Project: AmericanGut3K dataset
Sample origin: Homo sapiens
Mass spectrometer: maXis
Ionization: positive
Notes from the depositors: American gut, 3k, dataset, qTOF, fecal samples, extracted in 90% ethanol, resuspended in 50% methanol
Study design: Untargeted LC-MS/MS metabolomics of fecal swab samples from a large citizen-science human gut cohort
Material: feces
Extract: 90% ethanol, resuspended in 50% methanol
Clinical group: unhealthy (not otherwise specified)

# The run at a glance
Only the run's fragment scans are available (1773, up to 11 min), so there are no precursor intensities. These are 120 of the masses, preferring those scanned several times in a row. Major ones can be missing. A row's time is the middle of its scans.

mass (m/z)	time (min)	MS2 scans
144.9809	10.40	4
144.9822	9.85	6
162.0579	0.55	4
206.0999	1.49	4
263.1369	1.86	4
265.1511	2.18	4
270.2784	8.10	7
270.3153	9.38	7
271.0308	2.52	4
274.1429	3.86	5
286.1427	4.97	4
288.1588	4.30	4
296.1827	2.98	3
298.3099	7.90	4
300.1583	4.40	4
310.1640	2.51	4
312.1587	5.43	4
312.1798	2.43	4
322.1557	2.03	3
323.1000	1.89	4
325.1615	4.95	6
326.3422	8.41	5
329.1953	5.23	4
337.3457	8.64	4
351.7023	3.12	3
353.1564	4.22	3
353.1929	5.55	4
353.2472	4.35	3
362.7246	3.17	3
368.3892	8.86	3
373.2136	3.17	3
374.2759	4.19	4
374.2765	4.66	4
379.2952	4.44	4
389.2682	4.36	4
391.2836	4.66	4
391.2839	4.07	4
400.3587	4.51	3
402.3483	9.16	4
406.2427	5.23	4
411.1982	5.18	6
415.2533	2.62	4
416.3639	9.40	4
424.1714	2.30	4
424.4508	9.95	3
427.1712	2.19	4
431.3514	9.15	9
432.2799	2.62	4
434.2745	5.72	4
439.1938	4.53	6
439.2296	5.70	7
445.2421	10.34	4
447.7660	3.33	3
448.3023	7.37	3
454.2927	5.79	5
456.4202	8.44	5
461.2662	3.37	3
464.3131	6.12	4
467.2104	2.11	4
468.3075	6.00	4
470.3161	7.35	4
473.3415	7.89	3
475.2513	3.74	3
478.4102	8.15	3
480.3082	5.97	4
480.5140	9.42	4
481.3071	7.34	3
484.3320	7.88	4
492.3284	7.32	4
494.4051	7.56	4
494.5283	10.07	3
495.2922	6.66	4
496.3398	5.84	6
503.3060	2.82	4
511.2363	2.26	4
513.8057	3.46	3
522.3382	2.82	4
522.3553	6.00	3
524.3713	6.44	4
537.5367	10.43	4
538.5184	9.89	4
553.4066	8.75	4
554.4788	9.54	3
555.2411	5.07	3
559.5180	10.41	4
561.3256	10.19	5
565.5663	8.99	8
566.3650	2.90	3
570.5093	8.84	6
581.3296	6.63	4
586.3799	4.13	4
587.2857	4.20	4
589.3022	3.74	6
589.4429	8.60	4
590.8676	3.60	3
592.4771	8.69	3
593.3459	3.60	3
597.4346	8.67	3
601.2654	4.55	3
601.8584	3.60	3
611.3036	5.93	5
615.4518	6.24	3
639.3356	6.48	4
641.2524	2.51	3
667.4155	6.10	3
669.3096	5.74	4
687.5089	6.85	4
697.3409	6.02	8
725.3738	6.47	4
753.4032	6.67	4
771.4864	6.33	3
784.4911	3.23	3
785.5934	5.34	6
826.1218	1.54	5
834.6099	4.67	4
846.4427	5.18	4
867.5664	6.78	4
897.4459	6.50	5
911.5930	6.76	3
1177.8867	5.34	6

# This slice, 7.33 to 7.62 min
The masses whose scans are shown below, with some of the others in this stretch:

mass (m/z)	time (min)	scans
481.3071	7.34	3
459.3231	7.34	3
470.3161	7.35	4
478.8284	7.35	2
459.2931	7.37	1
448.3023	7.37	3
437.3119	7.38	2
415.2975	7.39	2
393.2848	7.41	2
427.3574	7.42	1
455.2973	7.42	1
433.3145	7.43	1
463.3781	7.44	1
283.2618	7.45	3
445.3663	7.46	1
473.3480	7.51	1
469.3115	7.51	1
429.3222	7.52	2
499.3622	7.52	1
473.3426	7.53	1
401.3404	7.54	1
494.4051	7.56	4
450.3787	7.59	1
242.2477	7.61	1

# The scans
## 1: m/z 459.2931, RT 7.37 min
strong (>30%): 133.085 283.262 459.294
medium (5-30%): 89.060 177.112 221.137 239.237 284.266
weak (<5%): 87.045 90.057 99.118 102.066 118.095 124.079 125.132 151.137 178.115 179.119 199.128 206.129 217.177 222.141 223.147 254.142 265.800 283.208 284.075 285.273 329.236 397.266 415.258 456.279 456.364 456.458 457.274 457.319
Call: Best ion formula, uncertain: C24H43O8+. A better scan would help confirm this. Estimated probability 0.78.
Peak formulas, by exact mass:
  87.045 = C4H7O2+
  89.060 = C4H9O2+
  133.085 = C6H13O3+
  177.112 = C8H17O4+
  221.137 = C10H21O5+
  239.237 = C16H31O+
  283.262 = C18H35O2+
  459.294 = precursor

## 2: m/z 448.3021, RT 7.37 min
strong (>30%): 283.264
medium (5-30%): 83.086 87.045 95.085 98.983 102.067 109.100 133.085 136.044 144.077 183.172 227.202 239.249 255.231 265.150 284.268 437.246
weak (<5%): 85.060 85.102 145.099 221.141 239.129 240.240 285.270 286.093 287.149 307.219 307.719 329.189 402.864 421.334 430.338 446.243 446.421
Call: Best ion formula, uncertain: C26H42NO5+. A better scan would help confirm this. Estimated probability 0.81.
Peak formulas, by exact mass:
  83.086 = C6H11+
  95.085 = C7H11+
  109.100 = C8H13+
  255.231 = C16H31O2+
  283.264 = C18H35O2+

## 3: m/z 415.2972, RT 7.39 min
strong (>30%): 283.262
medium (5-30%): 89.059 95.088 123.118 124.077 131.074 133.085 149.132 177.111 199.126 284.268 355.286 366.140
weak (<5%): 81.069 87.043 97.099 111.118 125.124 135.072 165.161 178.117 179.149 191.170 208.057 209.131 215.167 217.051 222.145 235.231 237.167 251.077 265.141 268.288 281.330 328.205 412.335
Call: Small ions: 149.132 C11H17+, 123.118 C9H15+, 89.059 C4H9O2+. Possible markers: 89.059 (polyethylene glycol unit).

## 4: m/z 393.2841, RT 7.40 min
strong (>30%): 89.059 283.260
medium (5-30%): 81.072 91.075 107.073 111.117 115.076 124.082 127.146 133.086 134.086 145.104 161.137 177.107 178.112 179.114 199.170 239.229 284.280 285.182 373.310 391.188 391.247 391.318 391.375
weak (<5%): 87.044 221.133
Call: Best ion formula, uncertain: C20H41O7+. Estimated probability 0.55.
Peak formulas, by exact mass:
  87.044 = C4H7O2+
  89.059 = C4H9O2+
  91.075 = C4H11O2+
  111.117 = C8H15+
  127.146 = C9H19+
  133.086 = C6H13O3+
  283.260 = C18H35O2+
Possible structures for C20H40O7 [M+H]+ (probability):
  CCCCCCCCCC(=O)OCCOCCOCCOCCOCCO (6%)
  CCCCCCC=COCCOCCOCCOCCOCCOCCO (5%)
  CCCCCCCCOCCOCCOCCOCCOCCOC(C)=O (4%)
  something else (85%)

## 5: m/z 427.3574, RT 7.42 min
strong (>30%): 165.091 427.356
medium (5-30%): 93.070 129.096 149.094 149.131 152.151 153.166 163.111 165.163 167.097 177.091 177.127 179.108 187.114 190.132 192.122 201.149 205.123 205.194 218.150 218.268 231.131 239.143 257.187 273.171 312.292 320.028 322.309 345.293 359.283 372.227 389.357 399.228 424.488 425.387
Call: C29H47O2+; most likely C29H46O2 as [M+H]+. No structure assigned. Estimated probability 0.76. Class: Prenol lipids.
Peak formulas, by exact mass:
  93.070 = C7H9+
  149.131 = C11H17+
  163.111 = C11H15O+
  165.091 = C10H13O2+
  165.163 = C12H21+
  177.091 = C11H13O2+
  177.127 = C12H17O+
  205.123 = C13H17O2+
  205.194 = C15H25+
  257.187 = C18H25O+
  427.356 = precursor
Possible structures for C29H46O2 [M+H]+ (probability):
  CC(C)=CCCC(C)=CCCC(C)CCCC1(C)CCc2c(C)c(O)c(C)c(C)c2O1 (24%)
  something else (76%)

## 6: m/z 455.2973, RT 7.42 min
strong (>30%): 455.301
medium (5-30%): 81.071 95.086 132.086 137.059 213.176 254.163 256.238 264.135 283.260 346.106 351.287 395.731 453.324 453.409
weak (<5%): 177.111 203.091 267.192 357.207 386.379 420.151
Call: Small ions: 95.086 C7H11+, 81.071 C6H9+.

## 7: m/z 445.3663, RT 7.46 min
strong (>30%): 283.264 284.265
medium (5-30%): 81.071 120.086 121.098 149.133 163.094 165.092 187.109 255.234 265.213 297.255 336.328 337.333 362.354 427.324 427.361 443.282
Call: Composition C29H49O3+; not identified further. A better scan would help confirm this. Estimated probability 0.92.
Peak formulas, by exact mass:
  165.092 = C10H13O2+
  283.264 = C18H35O2+
  297.255 = C22H33+

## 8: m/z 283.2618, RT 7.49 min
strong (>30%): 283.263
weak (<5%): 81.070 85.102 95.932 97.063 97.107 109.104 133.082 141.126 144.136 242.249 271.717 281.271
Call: Best ion formula, uncertain: C18H35O2+. A better scan would help confirm this.

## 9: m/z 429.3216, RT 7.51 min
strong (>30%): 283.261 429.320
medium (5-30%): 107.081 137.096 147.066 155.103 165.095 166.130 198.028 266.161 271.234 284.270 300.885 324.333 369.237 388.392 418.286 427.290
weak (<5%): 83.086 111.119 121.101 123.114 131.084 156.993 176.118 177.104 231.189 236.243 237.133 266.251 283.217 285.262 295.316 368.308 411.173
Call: Best ion formula, uncertain: C24H45O6+. Estimated probability 0.53.
Peak formulas, by exact mass:
  83.086 = C6H11+
  121.101 = C9H13+
  131.084 = C10H11+
  137.096 = C9H13O+
  237.133 = C10H21O6+
  283.261 = C18H35O2+
  429.320 = precursor

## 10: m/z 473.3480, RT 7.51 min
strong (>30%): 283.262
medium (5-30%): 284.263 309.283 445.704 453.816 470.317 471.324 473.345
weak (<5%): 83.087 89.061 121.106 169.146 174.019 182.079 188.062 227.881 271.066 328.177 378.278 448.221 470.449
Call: Composition C26H49O7+; not identified further. Another ion of the same compound would help confirm this. Estimated probability 0.91.
Peak formulas, by exact mass:
  283.262 = C18H35O2+
  473.345 = precursor

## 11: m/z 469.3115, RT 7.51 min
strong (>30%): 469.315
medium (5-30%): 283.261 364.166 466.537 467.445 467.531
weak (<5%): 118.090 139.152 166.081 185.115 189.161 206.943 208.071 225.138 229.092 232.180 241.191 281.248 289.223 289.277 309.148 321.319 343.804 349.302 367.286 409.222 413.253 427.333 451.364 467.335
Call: Best ion formula, uncertain: C26H45O7+. A better scan would help confirm this.

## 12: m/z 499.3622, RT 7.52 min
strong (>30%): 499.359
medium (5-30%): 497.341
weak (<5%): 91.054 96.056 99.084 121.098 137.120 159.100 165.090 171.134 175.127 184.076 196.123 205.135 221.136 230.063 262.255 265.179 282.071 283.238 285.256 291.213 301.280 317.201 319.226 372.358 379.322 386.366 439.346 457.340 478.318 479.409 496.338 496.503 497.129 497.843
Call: Composition C26H52NaO7+; not identified further. Another ion of the same compound would help confirm this.

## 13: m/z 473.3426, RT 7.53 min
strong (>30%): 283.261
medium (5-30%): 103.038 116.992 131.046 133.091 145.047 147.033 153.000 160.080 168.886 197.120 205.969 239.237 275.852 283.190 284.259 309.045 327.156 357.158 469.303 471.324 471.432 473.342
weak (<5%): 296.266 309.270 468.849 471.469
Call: Best ion formula, uncertain: C26H49O7+. A better scan would help confirm this. Estimated probability 0.75.
Peak formulas, by exact mass:
  103.038 = C4H7O3+
  239.237 = C16H31O+
  283.190 = C16H27O4+
  283.261 = C18H35O2+
  473.342 = precursor
Possible structures for C26H48O7 [M+H]+ (probability):
  6-[2-(2-hexadecanoyloxyethoxy)ethoxy]-6-oxohexanoic acid, CCCCCCCCCCCCCCCC(=O)OCCOCCOC(=O)CCCCC(=O)O (in silico) (6%)
  bkos#36, CC1OC(OCCCCCCCCCCCCCCCCCC(=O)CC(=O)O)C(O)CC1O (4%)
  something else (90%)

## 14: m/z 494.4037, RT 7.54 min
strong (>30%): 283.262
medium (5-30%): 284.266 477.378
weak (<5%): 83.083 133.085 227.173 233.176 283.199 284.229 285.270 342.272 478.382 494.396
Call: Composition C26H56NO7+; not identified further. Some main peaks are unassigned, so the spectrum may be mixed.

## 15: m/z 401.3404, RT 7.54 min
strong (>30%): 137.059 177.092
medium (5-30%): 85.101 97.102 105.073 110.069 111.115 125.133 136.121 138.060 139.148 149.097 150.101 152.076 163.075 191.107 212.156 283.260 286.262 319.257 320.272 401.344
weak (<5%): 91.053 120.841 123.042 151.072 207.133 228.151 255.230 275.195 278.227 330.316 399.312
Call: Composition C27H45O2+; not identified further. A better scan would help confirm this. Estimated probability 0.94.
Peak formulas, by exact mass:
  85.101 = C6H13+
  97.102 = C7H13+
  125.133 = C9H17+
  137.059 = C8H9O2+
  139.148 = C10H19+
  163.075 = C10H11O2+
  191.107 = C12H15O2+
  255.230 = C16H31O2+
  401.344 = precursor
Possible structures for C27H44O2 [M+H]+ (probability):
  2,8-dimethyl-2-(4,8,12-trimethyltridecyl)chromen-6-ol, Cc1cc(O)cc2c1OC(C)(CCCC(C)CCCC(C)CCCC(C)C)C=C2 (16%)
  CC(=CCCC(C)CCCC1(C)CCc2cc(O)cc(C)c2O1)CCCC(C)C (9%)
  CC(=CCCC1(C)CCc2cc(O)cc(C)c2O1)CCCC(C)CCCC(C)C (6%)
  CC(C)=CCCC(C)CCCC(C)CCCC1(C)CCc2cc(O)cc(C)c2O1 (4%)
  something else (65%)

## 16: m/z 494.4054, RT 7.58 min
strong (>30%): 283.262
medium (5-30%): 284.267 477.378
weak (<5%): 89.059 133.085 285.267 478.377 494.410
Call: Composition C26H56NO7+; not identified further. Some main peaks are unassigned, so the spectrum may be mixed.

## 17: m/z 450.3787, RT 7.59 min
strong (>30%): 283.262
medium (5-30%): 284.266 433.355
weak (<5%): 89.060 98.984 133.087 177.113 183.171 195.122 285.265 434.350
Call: Composition C24H52NO6+; not identified further. Some main peaks are unassigned, so the spectrum may be mixed.

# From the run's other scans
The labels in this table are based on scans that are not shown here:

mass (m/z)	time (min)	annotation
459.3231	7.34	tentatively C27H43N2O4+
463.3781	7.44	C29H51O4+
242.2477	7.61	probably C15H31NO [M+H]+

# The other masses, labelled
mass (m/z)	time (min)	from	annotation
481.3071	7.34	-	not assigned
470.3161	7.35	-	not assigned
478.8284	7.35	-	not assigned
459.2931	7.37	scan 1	tentatively C24H43O8+
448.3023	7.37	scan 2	tentatively C26H42NO5+
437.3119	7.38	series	likely a PEG-type polymer or detergent, in a series 44.026 Da apart in neutral mass
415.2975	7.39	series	likely a PEG-type polymer or detergent, in a series 44.026 Da apart in neutral mass
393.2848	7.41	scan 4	tentatively C20H41O7+, in a PEG-type series, so probably a contaminant
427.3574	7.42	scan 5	probably C29H46O2 [M+H]+
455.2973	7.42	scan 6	not assigned
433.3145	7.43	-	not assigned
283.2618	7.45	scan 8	tentatively C18H35O2+
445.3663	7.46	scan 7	probably C29H49O3+
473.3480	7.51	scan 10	probably C26H49O7+
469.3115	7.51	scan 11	tentatively C26H45O7+
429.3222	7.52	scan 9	tentatively C24H45O6+
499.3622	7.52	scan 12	probably C26H52NaO7+
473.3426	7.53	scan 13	tentatively C26H49O7+
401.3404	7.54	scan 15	probably C27H45O2+
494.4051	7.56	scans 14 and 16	probably C26H56NO7+ (the spectrum may be mixed)
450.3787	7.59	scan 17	probably C24H52NO6+ (the spectrum may be mixed)